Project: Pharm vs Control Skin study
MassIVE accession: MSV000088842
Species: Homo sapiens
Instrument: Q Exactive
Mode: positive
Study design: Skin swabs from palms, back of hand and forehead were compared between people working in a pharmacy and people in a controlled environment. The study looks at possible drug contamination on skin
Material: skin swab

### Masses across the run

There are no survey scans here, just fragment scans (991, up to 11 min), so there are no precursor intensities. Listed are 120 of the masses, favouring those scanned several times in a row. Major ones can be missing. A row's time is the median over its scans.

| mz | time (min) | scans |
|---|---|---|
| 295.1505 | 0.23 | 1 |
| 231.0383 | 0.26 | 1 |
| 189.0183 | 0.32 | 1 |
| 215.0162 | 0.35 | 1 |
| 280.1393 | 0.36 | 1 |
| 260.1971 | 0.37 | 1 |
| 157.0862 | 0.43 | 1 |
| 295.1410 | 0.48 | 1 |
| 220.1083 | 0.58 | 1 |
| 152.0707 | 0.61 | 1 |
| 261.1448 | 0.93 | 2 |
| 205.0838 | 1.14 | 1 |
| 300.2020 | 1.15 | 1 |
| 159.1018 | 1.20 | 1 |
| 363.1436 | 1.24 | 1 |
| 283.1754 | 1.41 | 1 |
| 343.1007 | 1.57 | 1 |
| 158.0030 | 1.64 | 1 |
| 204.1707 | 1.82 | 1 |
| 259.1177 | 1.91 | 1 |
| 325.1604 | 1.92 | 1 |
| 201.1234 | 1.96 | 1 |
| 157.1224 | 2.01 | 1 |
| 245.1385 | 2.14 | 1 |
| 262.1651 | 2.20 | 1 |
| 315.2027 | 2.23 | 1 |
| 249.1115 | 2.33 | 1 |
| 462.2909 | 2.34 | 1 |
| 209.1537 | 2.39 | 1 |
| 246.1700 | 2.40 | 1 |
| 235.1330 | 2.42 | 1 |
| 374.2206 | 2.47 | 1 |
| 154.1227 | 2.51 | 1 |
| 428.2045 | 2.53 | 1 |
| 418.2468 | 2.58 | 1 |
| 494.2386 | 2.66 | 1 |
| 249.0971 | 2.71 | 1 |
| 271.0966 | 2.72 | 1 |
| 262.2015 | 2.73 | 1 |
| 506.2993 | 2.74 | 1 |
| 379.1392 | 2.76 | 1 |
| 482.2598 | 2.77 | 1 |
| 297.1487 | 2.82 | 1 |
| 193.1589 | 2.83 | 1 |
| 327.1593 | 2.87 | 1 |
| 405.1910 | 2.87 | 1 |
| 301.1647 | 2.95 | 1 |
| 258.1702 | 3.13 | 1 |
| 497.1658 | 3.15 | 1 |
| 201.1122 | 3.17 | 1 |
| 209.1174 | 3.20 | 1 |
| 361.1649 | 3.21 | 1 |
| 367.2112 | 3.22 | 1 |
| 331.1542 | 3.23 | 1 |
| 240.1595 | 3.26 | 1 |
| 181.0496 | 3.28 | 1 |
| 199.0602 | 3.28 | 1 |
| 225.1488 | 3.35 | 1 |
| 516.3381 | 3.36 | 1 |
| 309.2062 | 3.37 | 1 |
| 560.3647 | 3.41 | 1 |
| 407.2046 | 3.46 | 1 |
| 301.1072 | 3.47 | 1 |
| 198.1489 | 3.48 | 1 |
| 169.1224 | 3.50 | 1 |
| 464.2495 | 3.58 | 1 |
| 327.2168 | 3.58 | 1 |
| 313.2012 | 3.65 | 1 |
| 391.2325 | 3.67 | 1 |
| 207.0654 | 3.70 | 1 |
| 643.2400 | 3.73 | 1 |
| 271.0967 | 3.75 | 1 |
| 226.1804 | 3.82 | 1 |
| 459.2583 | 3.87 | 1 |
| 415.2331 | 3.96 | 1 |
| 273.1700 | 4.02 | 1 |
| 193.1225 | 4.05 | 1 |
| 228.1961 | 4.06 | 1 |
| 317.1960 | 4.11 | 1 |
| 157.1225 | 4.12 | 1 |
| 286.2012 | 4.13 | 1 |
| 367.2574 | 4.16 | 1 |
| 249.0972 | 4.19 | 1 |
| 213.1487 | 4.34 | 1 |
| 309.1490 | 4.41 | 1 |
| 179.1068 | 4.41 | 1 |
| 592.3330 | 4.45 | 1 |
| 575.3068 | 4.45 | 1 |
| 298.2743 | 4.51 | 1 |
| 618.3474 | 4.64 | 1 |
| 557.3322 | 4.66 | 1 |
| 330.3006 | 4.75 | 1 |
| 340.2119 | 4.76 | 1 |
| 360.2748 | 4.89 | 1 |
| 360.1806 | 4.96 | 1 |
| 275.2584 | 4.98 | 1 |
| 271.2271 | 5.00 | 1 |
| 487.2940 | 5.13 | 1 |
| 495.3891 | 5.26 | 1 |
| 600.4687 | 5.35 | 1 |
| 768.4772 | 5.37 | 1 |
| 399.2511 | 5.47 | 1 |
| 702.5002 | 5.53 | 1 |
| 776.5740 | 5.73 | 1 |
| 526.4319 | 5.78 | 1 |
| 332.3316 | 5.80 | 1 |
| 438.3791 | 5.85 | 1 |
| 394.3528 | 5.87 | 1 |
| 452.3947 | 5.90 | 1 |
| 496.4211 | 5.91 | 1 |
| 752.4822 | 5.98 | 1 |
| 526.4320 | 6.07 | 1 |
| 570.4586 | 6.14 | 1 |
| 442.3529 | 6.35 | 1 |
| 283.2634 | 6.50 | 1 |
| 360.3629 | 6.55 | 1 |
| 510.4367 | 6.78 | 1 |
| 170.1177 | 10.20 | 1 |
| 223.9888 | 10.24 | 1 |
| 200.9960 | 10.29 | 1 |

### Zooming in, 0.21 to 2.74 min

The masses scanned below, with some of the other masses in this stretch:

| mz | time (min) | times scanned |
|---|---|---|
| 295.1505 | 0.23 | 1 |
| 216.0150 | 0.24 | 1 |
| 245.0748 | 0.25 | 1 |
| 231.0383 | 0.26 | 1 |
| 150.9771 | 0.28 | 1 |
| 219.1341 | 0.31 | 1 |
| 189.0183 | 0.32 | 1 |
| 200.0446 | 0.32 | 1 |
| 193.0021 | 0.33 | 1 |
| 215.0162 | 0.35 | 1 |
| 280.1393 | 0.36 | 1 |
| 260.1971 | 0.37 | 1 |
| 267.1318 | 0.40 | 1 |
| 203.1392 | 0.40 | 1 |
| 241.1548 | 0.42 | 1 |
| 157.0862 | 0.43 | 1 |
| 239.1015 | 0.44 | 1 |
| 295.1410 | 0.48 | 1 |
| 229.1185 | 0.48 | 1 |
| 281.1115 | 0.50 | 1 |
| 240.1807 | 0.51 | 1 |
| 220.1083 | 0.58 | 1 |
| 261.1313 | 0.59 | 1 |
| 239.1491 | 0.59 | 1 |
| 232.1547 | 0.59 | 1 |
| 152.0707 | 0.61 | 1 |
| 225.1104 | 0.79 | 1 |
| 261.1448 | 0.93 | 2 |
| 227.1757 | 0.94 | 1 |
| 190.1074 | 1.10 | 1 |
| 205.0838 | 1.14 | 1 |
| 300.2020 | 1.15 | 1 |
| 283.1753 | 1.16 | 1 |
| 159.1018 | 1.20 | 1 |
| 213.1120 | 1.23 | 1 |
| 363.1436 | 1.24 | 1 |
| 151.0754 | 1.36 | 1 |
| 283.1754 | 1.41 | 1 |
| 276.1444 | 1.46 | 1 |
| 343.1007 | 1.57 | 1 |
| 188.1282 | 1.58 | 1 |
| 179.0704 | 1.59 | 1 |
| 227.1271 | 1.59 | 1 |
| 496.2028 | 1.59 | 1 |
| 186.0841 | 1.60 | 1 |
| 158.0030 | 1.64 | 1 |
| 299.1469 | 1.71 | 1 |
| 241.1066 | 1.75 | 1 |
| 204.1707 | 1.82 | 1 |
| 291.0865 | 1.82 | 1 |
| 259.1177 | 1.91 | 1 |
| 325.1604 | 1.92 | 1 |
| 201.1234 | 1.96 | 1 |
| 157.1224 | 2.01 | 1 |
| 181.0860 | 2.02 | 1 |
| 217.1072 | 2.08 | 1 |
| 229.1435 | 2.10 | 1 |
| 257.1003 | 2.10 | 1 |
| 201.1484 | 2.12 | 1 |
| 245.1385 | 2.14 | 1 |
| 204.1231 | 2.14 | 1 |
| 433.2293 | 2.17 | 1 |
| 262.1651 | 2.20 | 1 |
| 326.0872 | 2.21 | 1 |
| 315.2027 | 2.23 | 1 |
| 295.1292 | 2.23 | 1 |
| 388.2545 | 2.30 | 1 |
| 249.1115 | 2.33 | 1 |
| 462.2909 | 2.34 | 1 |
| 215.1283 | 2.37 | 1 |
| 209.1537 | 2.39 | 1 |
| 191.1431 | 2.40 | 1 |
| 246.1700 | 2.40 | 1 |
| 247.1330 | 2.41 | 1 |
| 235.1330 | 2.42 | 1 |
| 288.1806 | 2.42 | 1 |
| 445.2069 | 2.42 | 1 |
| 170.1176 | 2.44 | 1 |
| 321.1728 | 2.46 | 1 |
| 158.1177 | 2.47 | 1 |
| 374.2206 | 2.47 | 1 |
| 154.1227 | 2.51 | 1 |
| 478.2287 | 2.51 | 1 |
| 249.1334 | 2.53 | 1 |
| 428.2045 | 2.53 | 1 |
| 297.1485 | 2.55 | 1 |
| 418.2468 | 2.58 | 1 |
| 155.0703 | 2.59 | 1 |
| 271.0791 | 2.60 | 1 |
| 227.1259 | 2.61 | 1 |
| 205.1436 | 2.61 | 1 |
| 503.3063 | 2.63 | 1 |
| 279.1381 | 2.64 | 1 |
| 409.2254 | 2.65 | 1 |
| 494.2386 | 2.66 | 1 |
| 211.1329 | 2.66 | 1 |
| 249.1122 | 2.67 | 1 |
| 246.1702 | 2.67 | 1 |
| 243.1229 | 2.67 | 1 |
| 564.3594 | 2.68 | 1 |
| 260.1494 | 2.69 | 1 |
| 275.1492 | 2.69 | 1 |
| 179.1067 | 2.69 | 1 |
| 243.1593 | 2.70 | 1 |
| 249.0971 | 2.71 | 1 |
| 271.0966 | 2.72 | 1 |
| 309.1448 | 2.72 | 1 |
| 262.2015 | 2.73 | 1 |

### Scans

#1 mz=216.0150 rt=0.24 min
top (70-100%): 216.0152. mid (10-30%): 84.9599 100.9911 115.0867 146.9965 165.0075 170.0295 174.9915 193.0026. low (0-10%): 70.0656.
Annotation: Best ion formula, uncertain: C6H8KN3NaO2+. This ion alone may not settle the call.

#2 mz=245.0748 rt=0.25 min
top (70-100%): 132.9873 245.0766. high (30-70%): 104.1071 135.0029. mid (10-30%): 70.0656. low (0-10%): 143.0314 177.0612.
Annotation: No confident formula. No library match.

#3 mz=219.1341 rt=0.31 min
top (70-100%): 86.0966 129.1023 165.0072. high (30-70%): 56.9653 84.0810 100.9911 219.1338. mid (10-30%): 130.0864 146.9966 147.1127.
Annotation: Ion C9H19N2O4+, likely [M+H]+ of C9H18N2O4; structure open. (p = 0.97).
Peak formulas, by exact mass:
  84.0810 = C5H10N+ (C4H9NO4 lost)
  86.0966 = C5H12N+ (C4H7NO4 lost)
  129.1023 = C6H13N2O+ (C3H6O3 lost)
  130.0864 = C6H12NO2+ (C3H7NO2 lost)
  147.1127 = C6H15N2O2+ (C3H4O2 lost)
  219.1338 = C9H19N2O4+ (precursor)

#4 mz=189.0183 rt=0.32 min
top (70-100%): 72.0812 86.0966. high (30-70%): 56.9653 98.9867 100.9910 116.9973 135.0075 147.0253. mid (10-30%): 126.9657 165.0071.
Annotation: No confident formula. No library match.

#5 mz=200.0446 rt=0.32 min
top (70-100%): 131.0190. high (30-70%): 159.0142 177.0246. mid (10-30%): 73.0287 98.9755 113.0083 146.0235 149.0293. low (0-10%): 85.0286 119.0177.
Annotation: No confident formula. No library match.

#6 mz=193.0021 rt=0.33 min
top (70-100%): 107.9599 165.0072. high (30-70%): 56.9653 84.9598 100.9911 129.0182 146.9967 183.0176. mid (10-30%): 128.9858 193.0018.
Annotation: Likely calcium adduct ion: CaC4H9O6+. (p = 0.97)

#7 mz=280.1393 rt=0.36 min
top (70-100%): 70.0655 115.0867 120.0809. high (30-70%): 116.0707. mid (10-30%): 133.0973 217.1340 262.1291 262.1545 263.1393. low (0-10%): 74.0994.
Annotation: Best ion formula, uncertain: C11H22NO7+. (p = 0.74). Likely class: Carboxylic acids and derivatives.
Peak formulas, by exact mass:
  70.0655 = C4H8N+
  116.0707 = C5H10NO2+ (C6H12O5 lost)
  120.0809 = C8H10N+
  262.1291 = C11H20NO6+ (H2O lost)

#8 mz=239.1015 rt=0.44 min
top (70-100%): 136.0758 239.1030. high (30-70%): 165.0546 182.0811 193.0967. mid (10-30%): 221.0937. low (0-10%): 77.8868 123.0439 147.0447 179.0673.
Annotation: Precursor loses CH2O2 to 193.0967. By mass alone: 136.0758 C8H10NO+, 123.0439 C7H7O2+. No confident formula. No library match.

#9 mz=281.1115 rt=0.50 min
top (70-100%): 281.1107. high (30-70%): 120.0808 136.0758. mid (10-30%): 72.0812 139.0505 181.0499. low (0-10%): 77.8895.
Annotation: By mass alone: 139.0505 C6H7N2O2+, 136.0758 C8H10NO+, 120.0808 C8H10N+, 72.0812 C4H10N+. No confident formula. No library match.

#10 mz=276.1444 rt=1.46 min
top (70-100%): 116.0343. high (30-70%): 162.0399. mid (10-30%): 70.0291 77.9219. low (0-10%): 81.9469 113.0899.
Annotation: Best ion formula, uncertain: C12H22NO6+. (p = 0.69).
Peak formulas, by exact mass:
  70.0291 = C3H4NO+
  116.0343 = C4H6NO3+ (C8H16O3 lost)
  162.0399 = C5H8NO5+ (C7H14O lost)

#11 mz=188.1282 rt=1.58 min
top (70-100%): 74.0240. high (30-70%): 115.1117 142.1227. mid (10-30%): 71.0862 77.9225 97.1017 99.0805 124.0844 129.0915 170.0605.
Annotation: Tentatively 2-amino-4-oxononanoic acid, CCCCCC(=O)CC(N)C(=O)O (C9H17NO3, [M+H]+). (p = 0.66). Likely class: Carboxylic acids and derivatives.
Candidates for C9H17NO3 [M+H]+, with the chance of each:
  0.66 2-amino-4-oxononanoic acid, CCCCCC(=O)CC(N)C(=O)O
  0.34 other
Peak formulas, by exact mass:
  71.0862 = C5H11+ (C4H7NO3 lost)
  74.0240 = C2H4NO2+ (C7H14O lost)
  97.1017 = C7H13+ (C2H5NO3 lost)
  99.0805 = C6H11O+ (C3H7NO2 lost)
  115.1117 = C7H15O+ (C2H3NO2 lost)
  129.0915 = C7H13O2+ (C2H5NO lost)
  142.1227 = C8H16NO+ (CH2O2 lost)

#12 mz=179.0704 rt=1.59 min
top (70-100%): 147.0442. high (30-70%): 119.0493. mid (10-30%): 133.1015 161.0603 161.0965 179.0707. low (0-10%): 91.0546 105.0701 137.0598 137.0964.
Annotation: Tentatively Methyl 4-hydroxycinnamate, COC(=O)C=Cc1ccc(O)cc1 or a related isomer (C10H10O3, [M+H]+). (p = 0.53).
Candidates for C10H10O3 [M+H]+, with the chance of each:
  0.39 Methyl 4-hydroxycinnamate, COC(=O)C=Cc1ccc(O)cc1
  0.07 Coniferyl aldehyde, COc1cc(C=CC=O)ccc1O
  0.54 other
Peak formulas, by exact mass:
  91.0546 = C7H7+ (C3H4O3 lost)
  105.0701 = C8H9+ (C2H2O3 lost)
  119.0493 = C8H7O+ (C2H4O2 lost)
  137.0598 = C8H9O2+ (C2H2O lost)
  147.0442 = C9H7O2+ (CH4O lost)
  161.0603 = C10H9O2+ (H2O lost)
  179.0707 = C10H11O3+ (precursor)

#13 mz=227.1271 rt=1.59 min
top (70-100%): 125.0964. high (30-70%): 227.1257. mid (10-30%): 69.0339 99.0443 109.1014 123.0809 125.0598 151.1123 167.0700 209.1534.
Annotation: By mass alone: 151.1123 C10H15O+, 125.0964 C8H13O+, 125.0598 C7H9O2+, 123.0809 C8H11O+, 109.1014 C8H13+, 99.0443 C5H7O2+, 69.0339 C4H5O+. No confident formula. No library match.

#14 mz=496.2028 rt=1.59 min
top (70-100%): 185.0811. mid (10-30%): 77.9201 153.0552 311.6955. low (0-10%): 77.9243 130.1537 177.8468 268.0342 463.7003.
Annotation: Tentatively Kelampayoside A, COc1cc(OC2OC(COC3OCC(O)(CO)C3O)C(O)C(O)C2O)cc(OC)c1OC or a related isomer (C20H30O13, [M+NH4]+). (p = 0.63).
Candidates for C20H30O13 [M+NH4]+, with the chance of each:
  0.12 Kelampayoside A, COc1cc(OC2OC(COC3OCC(O)(CO)C3O)C(O)C(O)C2O)cc(OC)c1OC
  0.03 COc1cc(OC2OC(COC3OCC(O)C(O)C3O)C(O)C(O)C2O)cc(OC)c1OC
  0.85 other
Peak formulas, by exact mass:
  153.0552 = C8H9O3+
  185.0811 = C9H13O4+

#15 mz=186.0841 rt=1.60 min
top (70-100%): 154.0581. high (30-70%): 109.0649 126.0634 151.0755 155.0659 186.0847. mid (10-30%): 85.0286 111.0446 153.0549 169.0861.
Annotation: Ion formula C9H13O4+; adduct and structure open. What was isolated is the M+1 isotope of that ion.

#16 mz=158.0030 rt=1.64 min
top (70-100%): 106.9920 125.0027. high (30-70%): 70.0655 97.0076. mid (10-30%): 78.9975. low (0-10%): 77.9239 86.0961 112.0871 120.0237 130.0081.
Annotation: No confident formula. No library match.

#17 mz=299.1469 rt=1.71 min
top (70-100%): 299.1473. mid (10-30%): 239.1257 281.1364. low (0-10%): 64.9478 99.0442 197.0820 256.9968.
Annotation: Best ion formula, uncertain: C13H24NaO6+. (p = 0.83).
Candidates for C13H24O6 [M+Na]+, with the chance of each:
  0.12 CCCCCC1OCC2OC(OC)C(O)C(O)C2O1
  0.88 other
Peak formulas, by exact mass:
  99.0442 = C5H7O2+
  197.0820 = C10H13O4+
  239.1257 = C11H20NaO4+ (C2H4O2 lost)
  281.1364 = C13H22NaO5+ (H2O lost)
  299.1473 = C13H24NaO6+ (precursor)

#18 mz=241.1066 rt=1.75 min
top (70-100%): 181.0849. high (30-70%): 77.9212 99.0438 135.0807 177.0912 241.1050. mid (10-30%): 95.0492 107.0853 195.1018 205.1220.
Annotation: Ion formula C12H17O5+; adduct and structure open. (p = 1.00).
Peak formulas, by exact mass:
  95.0492 = C6H7O+ (C6H10O4 lost)
  99.0438 = C5H7O2+ (C7H10O3 lost)
  107.0853 = C8H11+ (C4H6O5 lost)
  135.0807 = C9H11O+ (C3H6O4 lost)
  177.0912 = C11H13O2+ (CH2O2 + H2O lost)
  195.1018 = C11H15O3+ (CH2O2 lost)
  241.1050 = C12H17O5+ (precursor)

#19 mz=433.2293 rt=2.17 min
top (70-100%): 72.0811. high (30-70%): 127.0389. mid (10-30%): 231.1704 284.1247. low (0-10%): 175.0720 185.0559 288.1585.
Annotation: Ion C18H33N4O8+, likely [M+H]+ of C18H32N4O8; structure open. (p = 0.99).
Candidates for C18H32N4O8 [M+H]+, with the chance of each:
  0.09 CC(C)CC(NC(=O)C(NC(=O)C(CO)NC(=O)C(N)CC(=O)O)C(C)C)C(=O)O (in silico)
  0.04 CC(C)CC(NC(=O)C(NC(=O)C(CC(=O)O)NC(=O)C(N)CO)C(C)C)C(=O)O (in silico)
  0.87 other
Peak formulas, by exact mass:
  72.0811 = C4H10N+
  127.0389 = C6H7O3+
  175.0720 = C6H11N2O4+
  185.0559 = C7H9N2O4+
  231.1704 = C11H23N2O3+
  284.1247 = C12H18N3O5+ (C6H15NO3 lost)

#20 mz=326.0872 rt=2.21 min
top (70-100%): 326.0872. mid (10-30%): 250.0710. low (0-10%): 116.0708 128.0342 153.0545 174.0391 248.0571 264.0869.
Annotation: Best ion formula, uncertain: C14H16NO8+. (p = 0.50).
Peak formulas, by exact mass:
  116.0708 = C5H10NO2+
  128.0342 = C5H6NO3+ (C9H10O5 lost)
  153.0545 = C8H9O3+ (C6H7NO5 lost)
  174.0391 = C6H8NO5+ (C8H8O3 lost)
  250.0710 = C12H12NO5+ (C2H4O3 lost)
  264.0869 = C13H14NO5+ (CH2O3 lost)
  326.0872 = C14H16NO8+ (precursor)

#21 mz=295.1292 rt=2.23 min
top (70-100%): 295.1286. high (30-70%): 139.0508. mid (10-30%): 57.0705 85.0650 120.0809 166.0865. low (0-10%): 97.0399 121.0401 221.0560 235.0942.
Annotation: Ion C14H19N2O5+, likely [M+H]+ of C14H18N2O5; structure open. (p = 0.79).
Peak formulas, by exact mass:
  57.0705 = C4H9+
  85.0650 = C5H9O+
  97.0399 = C4H5N2O+ (C10H14O4 lost)
  120.0809 = C8H10N+ (C6H9NO5 lost)
  121.0401 = C6H5N2O+ (C8H14O4 lost)
  139.0508 = C6H7N2O2+ (C8H12O3 lost)
  166.0865 = C9H12NO2+ (C5H7NO3 lost)
  221.0560 = C10H9N2O4+ (C4H10O lost)
  295.1286 = C14H19N2O5+ (precursor)

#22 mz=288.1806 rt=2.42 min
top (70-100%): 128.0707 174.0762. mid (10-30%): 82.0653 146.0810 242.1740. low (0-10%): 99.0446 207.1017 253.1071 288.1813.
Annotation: Ion C14H26NO5+, likely [M+H]+ of C14H25NO5; structure open. (p = 0.98).
Peak formulas, by exact mass:
  82.0653 = C5H8N+
  99.0446 = C5H7O2+ (C9H19NO3 lost)
  128.0707 = C6H10NO2+ (C8H16O3 lost)
  146.0810 = C6H12NO3+ (C8H14O2 lost)
  174.0762 = C7H12NO4+ (C7H14O lost)
  207.1017 = C12H15O3+
  288.1813 = C14H26NO5+ (precursor)

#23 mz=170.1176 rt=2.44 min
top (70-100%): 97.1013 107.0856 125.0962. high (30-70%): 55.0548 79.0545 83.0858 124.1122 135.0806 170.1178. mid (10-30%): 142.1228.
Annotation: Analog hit: Azelaic acid | O=C(O)CCCCCCCC(=O)O | [M+H-H2O]+ | delta -0.9840 | +HN -O. (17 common, 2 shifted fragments) That gives C9H16NO2+. The formula is firmer than the structure.
Peak formulas, by exact mass:
  55.0548 = C4H7+ (C5H9NO2 lost)
  79.0545 = C6H7+ (C3H9NO2 lost)
  83.0858 = C6H11+ (C3H5NO2 lost)
  97.1013 = C7H13+ (C2H3NO2 lost)
  107.0856 = C8H11+ (CH5NO2 lost)
  124.1122 = C8H14N+ (CH2O2 lost)
  125.0962 = C8H13O+ (CH3NO lost)
  135.0806 = C9H11O+ (H2O + NH3 lost)
  170.1178 = C9H16NO2+ (precursor)

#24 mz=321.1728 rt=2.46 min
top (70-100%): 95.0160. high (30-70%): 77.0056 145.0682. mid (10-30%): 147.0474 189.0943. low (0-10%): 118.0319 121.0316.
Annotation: Candidate ion formulas, none certain: C15H29O5S+, score 0.80. The first would be C15H28O5S as [M+H]+. Assuming C15H29O5S+: fragments: 189.0943 C9H17O2S+, 147.0474 C6H11O2S+, 145.0682 C7H13OS+, 121.0316 C4H9O2S+, 95.0160 C2H7O2S+, 77.0056 C2H5OS+. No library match.

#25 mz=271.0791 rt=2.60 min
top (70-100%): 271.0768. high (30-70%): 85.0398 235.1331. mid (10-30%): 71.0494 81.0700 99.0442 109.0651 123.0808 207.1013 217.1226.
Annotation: By mass alone: 109.0651 C7H9O+, 99.0442 C5H7O2+, 85.0398 C3H5N2O+, 81.0700 C6H9+, 71.0494 C4H7O+. No confident formula. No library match.

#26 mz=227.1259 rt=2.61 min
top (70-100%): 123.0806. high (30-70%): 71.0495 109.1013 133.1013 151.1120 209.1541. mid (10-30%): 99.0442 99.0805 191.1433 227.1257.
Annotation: By mass alone: 99.0805 C6H11O+, 71.0495 C4H7O+. No confident formula. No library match.

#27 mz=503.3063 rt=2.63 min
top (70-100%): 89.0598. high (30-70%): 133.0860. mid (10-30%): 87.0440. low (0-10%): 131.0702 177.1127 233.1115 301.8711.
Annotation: Neutral formula C22H46O12 ([M+H]+); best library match undecaethylene glycol, SMILES OCCOCCOCCOCCOCCOCCOCCOCCOCCOCCOCCO. Stereochemistry is not determined.
Peak formulas, by exact mass:
  87.0440 = C4H7O2+
  89.0598 = C4H9O2+
  131.0702 = C6H11O3+
  133.0860 = C6H13O3+
  177.1127 = C8H17O4+

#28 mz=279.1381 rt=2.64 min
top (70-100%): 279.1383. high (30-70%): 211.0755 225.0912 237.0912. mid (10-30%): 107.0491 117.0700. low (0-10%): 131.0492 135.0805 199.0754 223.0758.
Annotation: Ion formula C19H19O2+; adduct and structure open. (p = 0.99).
Peak formulas, by exact mass:
  107.0491 = C7H7O+ (C12H12O lost)
  117.0700 = C9H9+ (C10H10O2 lost)
  131.0492 = C9H7O+ (C10H12O lost)
  135.0805 = C9H11O+ (C10H8O lost)
  199.0754 = C13H11O2+ (C6H8 lost)
  211.0755 = C14H11O2+ (C5H8 lost)
  223.0758 = C15H11O2+ (C4H8 lost)
  225.0912 = C15H13O2+ (C4H6 lost)
  237.0912 = C16H13O2+ (C3H6 lost)
  279.1383 = C19H19O2+ (precursor)

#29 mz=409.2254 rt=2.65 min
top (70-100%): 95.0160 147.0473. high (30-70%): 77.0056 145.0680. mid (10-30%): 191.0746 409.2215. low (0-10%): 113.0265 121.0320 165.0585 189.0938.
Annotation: Candidate ion formulas, none certain: C19H37O7S+, score 0.11. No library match.

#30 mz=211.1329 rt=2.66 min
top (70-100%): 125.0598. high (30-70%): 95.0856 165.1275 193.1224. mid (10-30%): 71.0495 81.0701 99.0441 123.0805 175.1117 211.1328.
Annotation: Level 3: related to the [M+H-H2O]+ ion of 2-(6-hydroxy-6-methyloctyl)-2H-furan-5-one, CCC(C)(O)CCCCCC1C=CC(=O)O1, with +O -CH2 (+1.9793 Da). (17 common, 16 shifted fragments) Ion formula C12H19O3+. The link is tentative.
Peak formulas, by exact mass:
  71.0495 = C4H7O+ (C8H12O2 lost)
  81.0701 = C6H9+ (C6H10O3 lost)
  95.0856 = C7H11+ (C5H8O3 lost)
  99.0441 = C5H7O2+ (C7H12O lost)
  123.0805 = C8H11O+ (C4H8O2 lost)
  125.0598 = C7H9O2+ (C5H10O lost)
  165.1275 = C11H17O+ (CH2O2 lost)
  175.1117 = C12H15O+ (2 H2O lost)
  193.1224 = C12H17O2+ (H2O lost)
  211.1328 = C12H19O3+ (precursor)

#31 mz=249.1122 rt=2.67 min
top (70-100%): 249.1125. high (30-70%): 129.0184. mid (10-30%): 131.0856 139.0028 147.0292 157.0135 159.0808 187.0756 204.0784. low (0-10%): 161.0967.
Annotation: Ion formula C14H17O4+; adduct and structure open. (p = 1.00).
Peak formulas, by exact mass:
  129.0184 = C5H5O4+ (C9H12 lost)
  131.0856 = C10H11+ (C4H6O4 lost)
  159.0808 = C11H11O+ (C3H6O3 lost)
  161.0967 = C11H13O+ (C3H4O3 lost)
  187.0756 = C12H11O2+ (C2H6O2 lost)
  204.0784 = C12H12O3+•
  249.1125 = C14H17O4+ (precursor)

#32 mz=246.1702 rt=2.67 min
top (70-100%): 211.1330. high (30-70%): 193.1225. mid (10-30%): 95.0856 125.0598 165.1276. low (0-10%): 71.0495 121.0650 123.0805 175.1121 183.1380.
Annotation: Ion formula C12H24NO4+; adduct and structure open. (p = 1.00).
Peak formulas, by exact mass:
  71.0495 = C4H7O+ (C8H17NO3 lost)
  95.0856 = C7H11+ (C5H13NO4 lost)
  121.0650 = C8H9O+
  123.0805 = C8H11O+
  125.0598 = C7H9O2+
  165.1276 = C11H17O+
  175.1121 = C12H15O+
  183.1380 = C11H19O2+ (CH5NO2 lost)
  193.1225 = C12H17O2+ (2 H2O + NH3 lost)
  211.1330 = C12H19O3+ (H2O + NH3 lost)

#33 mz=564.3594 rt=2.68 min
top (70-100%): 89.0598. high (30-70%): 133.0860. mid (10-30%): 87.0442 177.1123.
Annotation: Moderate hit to dodecaethylene glycol, OCCOCCOCCOCCOCCOCCOCCOCCOCCOCCOCCOCCO; C24H50O13 as [M+NH4]+. The formula is firmer than the structure.
Peak formulas, by exact mass:
  87.0442 = C4H7O2+
  89.0598 = C4H9O2+
  133.0860 = C6H13O3+
  177.1123 = C8H17O4+

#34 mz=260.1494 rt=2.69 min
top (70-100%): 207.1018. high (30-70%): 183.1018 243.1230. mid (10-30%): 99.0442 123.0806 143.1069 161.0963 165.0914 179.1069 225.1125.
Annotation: Ion C12H22NO5+, likely [M+NH4]+ of C12H18O5; structure open. (p = 0.99).
Peak formulas, by exact mass:
  99.0442 = C5H7O2+ (C7H15NO3 lost)
  123.0806 = C8H11O+ (C4H11NO4 lost)
  143.1069 = C8H15O2+ (C4H7NO3 lost)
  161.0963 = C11H13O+
  165.0914 = C10H13O2+
  179.1069 = C11H15O2+
  183.1018 = C10H15O3+ (C2H7NO2 lost)
  207.1018 = C12H15O3+ (2 H2O + NH3 lost)
  225.1125 = C12H17O4+ (H2O + NH3 lost)
  243.1230 = C12H19O5+ (NH3 lost)

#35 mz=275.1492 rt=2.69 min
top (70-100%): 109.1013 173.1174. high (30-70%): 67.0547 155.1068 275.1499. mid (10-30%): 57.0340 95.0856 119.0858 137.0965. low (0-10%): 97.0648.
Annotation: Best ion formula, uncertain: C13H23O6+. (p = 0.88).
Peak formulas, by exact mass:
  57.0340 = C3H5O+
  67.0547 = C5H7+
  95.0856 = C7H11+ (C6H12O6 lost)
  97.0648 = C6H9O+ (C7H14O5 lost)
  109.1013 = C8H13+ (C5H10O6 lost)
  119.0858 = C9H11+
  137.0965 = C9H13O+ (C4H10O5 lost)
  155.1068 = C9H15O2+ (C4H8O4 lost)
  173.1174 = C9H17O3+ (C4H6O3 lost)
  275.1499 = C13H23O6+ (precursor)

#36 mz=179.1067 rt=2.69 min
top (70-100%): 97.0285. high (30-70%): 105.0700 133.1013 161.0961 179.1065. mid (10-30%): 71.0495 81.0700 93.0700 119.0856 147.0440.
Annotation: Ion formula C11H15O2+; adduct and structure open. (p = 1.00).
Peak formulas, by exact mass:
  71.0495 = C4H7O+ (C7H8O lost)
  81.0700 = C6H9+ (C5H6O2 lost)
  93.0700 = C7H9+ (C4H6O2 lost)
  97.0285 = C5H5O2+ (C6H10 lost)
  105.0700 = C8H9+ (C3H6O2 lost)
  119.0856 = C9H11+ (C2H4O2 lost)
  133.1013 = C10H13+ (CH2O2 lost)
  161.0961 = C11H13O+ (H2O lost)
  179.1065 = C11H15O2+ (precursor)

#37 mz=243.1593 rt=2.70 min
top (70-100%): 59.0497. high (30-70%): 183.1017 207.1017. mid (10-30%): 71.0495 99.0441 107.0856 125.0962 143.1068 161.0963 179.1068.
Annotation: Ion formula C13H23O4+; adduct and structure open. (p = 0.96).
Peak formulas, by exact mass:
  59.0497 = C3H7O+ (C10H16O3 lost)
  71.0495 = C4H7O+ (C9H16O3 lost)
  99.0441 = C5H7O2+ (C8H16O2 lost)
  107.0856 = C8H11+ (C5H12O4 lost)
  125.0962 = C8H13O+ (C5H10O3 lost)
  143.1068 = C8H15O2+ (C5H8O2 lost)
  161.0963 = C11H13O+
  179.1068 = C11H15O2+
  183.1017 = C10H15O3+ (C3H8O lost)

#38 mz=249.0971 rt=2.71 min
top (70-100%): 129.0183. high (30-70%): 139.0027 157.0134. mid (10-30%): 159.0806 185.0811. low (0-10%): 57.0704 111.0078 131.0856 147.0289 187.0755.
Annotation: Tentatively 2-(2-butoxy-2-oxoethyl)-2-hydroxybutanedioic acid, CCCCOC(=O)CC(O)(CC(=O)O)C(=O)O or a related isomer (C10H16O7, [M+H]+). (p = 0.50).
Candidates for C10H16O7 [M+H]+, with the chance of each:
  0.28 2-(2-butoxy-2-oxoethyl)-2-hydroxybutanedioic acid, CCCCOC(=O)CC(O)(CC(=O)O)C(=O)O
  0.72 other
Peak formulas, by exact mass:
  57.0704 = C4H9+ (C6H8O7 lost)
  111.0078 = C5H3O3+
  129.0183 = C5H5O4+ (C5H12O3 lost)
  147.0289 = C5H7O5+ (C5H10O2 lost)
  185.0811 = C9H13O4+ (CH2O2 + H2O lost)

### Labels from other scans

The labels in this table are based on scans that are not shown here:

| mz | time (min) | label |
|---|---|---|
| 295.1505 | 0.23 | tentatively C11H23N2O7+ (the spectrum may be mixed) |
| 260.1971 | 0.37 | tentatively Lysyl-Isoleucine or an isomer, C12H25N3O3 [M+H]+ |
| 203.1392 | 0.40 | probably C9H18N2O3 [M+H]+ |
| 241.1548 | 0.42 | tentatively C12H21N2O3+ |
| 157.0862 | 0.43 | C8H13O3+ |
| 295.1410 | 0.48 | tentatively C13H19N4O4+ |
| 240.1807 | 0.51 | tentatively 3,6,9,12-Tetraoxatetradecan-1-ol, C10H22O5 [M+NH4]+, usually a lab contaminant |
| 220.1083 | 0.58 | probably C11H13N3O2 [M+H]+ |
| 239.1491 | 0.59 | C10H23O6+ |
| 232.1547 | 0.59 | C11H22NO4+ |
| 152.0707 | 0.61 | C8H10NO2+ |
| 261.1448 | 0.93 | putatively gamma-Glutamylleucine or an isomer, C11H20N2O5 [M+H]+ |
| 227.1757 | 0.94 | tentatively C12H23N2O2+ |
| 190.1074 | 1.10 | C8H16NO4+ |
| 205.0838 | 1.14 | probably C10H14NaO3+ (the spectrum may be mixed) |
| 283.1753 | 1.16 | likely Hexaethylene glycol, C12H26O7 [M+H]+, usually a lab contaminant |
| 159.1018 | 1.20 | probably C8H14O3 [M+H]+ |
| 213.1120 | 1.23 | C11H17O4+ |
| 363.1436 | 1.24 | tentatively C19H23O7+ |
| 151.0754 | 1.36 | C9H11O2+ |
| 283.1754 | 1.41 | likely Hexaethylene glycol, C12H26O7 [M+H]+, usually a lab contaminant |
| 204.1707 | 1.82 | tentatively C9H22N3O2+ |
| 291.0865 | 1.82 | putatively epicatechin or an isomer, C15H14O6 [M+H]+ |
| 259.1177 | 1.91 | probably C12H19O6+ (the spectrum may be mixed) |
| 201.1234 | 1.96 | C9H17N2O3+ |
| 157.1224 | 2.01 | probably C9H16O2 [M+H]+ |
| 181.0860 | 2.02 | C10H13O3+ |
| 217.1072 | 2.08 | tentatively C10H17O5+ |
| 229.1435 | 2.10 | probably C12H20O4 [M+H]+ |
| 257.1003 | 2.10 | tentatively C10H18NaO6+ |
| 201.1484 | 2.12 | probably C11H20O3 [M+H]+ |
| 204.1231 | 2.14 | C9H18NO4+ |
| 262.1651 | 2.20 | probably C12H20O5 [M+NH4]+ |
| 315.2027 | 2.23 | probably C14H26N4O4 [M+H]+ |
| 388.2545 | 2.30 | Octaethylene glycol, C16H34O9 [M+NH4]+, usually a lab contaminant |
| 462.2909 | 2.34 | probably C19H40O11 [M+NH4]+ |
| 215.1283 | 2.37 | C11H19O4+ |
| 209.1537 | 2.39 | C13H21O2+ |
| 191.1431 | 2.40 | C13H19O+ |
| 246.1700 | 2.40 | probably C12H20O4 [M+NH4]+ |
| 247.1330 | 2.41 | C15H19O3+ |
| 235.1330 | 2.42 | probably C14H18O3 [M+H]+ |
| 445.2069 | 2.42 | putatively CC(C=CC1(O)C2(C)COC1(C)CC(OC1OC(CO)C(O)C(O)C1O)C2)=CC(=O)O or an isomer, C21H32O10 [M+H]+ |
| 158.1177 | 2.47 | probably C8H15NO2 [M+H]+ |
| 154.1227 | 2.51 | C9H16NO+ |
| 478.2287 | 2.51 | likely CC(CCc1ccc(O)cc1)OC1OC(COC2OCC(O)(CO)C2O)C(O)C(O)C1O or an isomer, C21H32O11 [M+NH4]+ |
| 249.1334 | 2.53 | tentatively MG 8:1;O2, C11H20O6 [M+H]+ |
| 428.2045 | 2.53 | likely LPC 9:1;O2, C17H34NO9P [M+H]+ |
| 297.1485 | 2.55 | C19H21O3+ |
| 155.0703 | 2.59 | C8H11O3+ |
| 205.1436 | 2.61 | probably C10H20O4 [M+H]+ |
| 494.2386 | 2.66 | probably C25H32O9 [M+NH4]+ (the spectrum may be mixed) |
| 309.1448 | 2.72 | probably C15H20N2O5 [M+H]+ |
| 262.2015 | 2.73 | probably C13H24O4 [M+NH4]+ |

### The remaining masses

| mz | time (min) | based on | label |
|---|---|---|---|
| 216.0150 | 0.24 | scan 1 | tentatively C6H8KN3NaO2+ |
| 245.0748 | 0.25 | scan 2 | unassigned |
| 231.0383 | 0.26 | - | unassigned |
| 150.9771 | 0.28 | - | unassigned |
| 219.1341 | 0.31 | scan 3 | probably C9H18N2O4 [M+H]+ |
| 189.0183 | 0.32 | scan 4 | unassigned |
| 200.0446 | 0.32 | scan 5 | unassigned |
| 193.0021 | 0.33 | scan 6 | probably a calcium adduct ion |
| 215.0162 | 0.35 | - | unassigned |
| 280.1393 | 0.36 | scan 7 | tentatively C11H22NO7+ |
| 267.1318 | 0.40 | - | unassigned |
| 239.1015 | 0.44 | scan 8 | unassigned |
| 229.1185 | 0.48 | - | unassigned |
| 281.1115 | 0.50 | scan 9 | unassigned |
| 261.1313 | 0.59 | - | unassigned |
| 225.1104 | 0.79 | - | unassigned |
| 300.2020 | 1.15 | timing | probably [M+NH4]+ of the molecule that gives 283.1753 (likely Hexaethylene glycol), usually a lab contaminant |
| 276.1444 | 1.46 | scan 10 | tentatively C12H22NO6+ |
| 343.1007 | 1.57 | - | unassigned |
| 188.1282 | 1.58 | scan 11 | tentatively 2-amino-4-oxononanoic acid, C9H17NO3 [M+H]+ |
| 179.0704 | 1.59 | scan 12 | tentatively Methyl 4-hydroxycinnamate or an isomer, C10H10O3 [M+H]+ |
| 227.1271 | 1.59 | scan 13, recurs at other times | unassigned (perhaps background, or a peak's tail) |
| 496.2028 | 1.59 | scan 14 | tentatively Kelampayoside A or an isomer, C20H30O13 [M+NH4]+ |
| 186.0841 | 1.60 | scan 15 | perhaps an isotope peak of C9H13O4+ |
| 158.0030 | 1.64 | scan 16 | unassigned |
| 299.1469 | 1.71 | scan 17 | tentatively C13H24NaO6+ |
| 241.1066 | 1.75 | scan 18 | C12H17O5+ |
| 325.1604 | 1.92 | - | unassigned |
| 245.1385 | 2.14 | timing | probably [M+H]+ of the molecule that gives 262.1651 (C12H20O5) |
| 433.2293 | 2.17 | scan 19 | probably C18H32N4O8 [M+H]+ |
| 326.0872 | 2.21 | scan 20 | tentatively C14H16NO8+ |
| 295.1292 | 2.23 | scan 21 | probably C14H18N2O5 [M+H]+ |
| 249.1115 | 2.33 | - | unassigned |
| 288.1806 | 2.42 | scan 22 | probably C14H25NO5 [M+H]+ |
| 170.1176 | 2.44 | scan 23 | C9H16NO2+ |
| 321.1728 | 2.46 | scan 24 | unassigned |
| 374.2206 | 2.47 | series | likely a PEG-type polymer or detergent, one of a series with steps of C2H4O |
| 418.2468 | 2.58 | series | likely a PEG-type polymer or detergent, one of a series with steps of C2H4O |
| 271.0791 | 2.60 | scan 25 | unassigned |
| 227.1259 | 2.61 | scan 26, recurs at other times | unassigned (perhaps background, or a peak's tail) |
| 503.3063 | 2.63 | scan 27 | putatively undecaethylene glycol, C22H46O12 [M+H]+, usually a lab contaminant |
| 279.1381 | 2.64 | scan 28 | C19H19O2+ |
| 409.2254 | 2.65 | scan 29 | unassigned |
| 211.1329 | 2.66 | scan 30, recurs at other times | C12H19O3+ (perhaps background, or a peak's tail) |
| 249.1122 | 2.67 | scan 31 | C14H17O4+ |
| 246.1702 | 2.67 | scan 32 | C12H24NO4+ |
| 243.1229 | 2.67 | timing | probably [M+H]+ of the molecule that gives 260.1494 (C12H18O5) |
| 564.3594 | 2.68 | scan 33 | tentatively dodecaethylene glycol or an isomer, C24H50O13 [M+NH4]+, usually a lab contaminant |
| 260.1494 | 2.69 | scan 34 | probably C12H18O5 [M+NH4]+ |
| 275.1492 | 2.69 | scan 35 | tentatively C13H23O6+ |
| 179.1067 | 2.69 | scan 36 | C11H15O2+ |
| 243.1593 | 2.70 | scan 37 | C13H23O4+ |
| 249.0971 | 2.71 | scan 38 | tentatively 2-(2-butoxy-2-oxoethyl)-2-hydroxybutanedioic acid or an isomer, C10H16O7 [M+H]+ |
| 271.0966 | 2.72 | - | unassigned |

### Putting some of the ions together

- At 1.16 min, 2 masses probably come from one molecule, likely Hexaethylene glycol (C12H26O7), usually a lab contaminant: 283.1753 [M+H]+ and 300.2020 [M+NH4]+.
- At 2.20 min, 2 masses probably come from one molecule, C12H20O5: 262.1651 [M+NH4]+ and 245.1385 [M+H]+.
- At 2.69 min, 2 masses probably come from one molecule, C12H18O5: 260.1494 [M+NH4]+ and 243.1229 [M+H]+.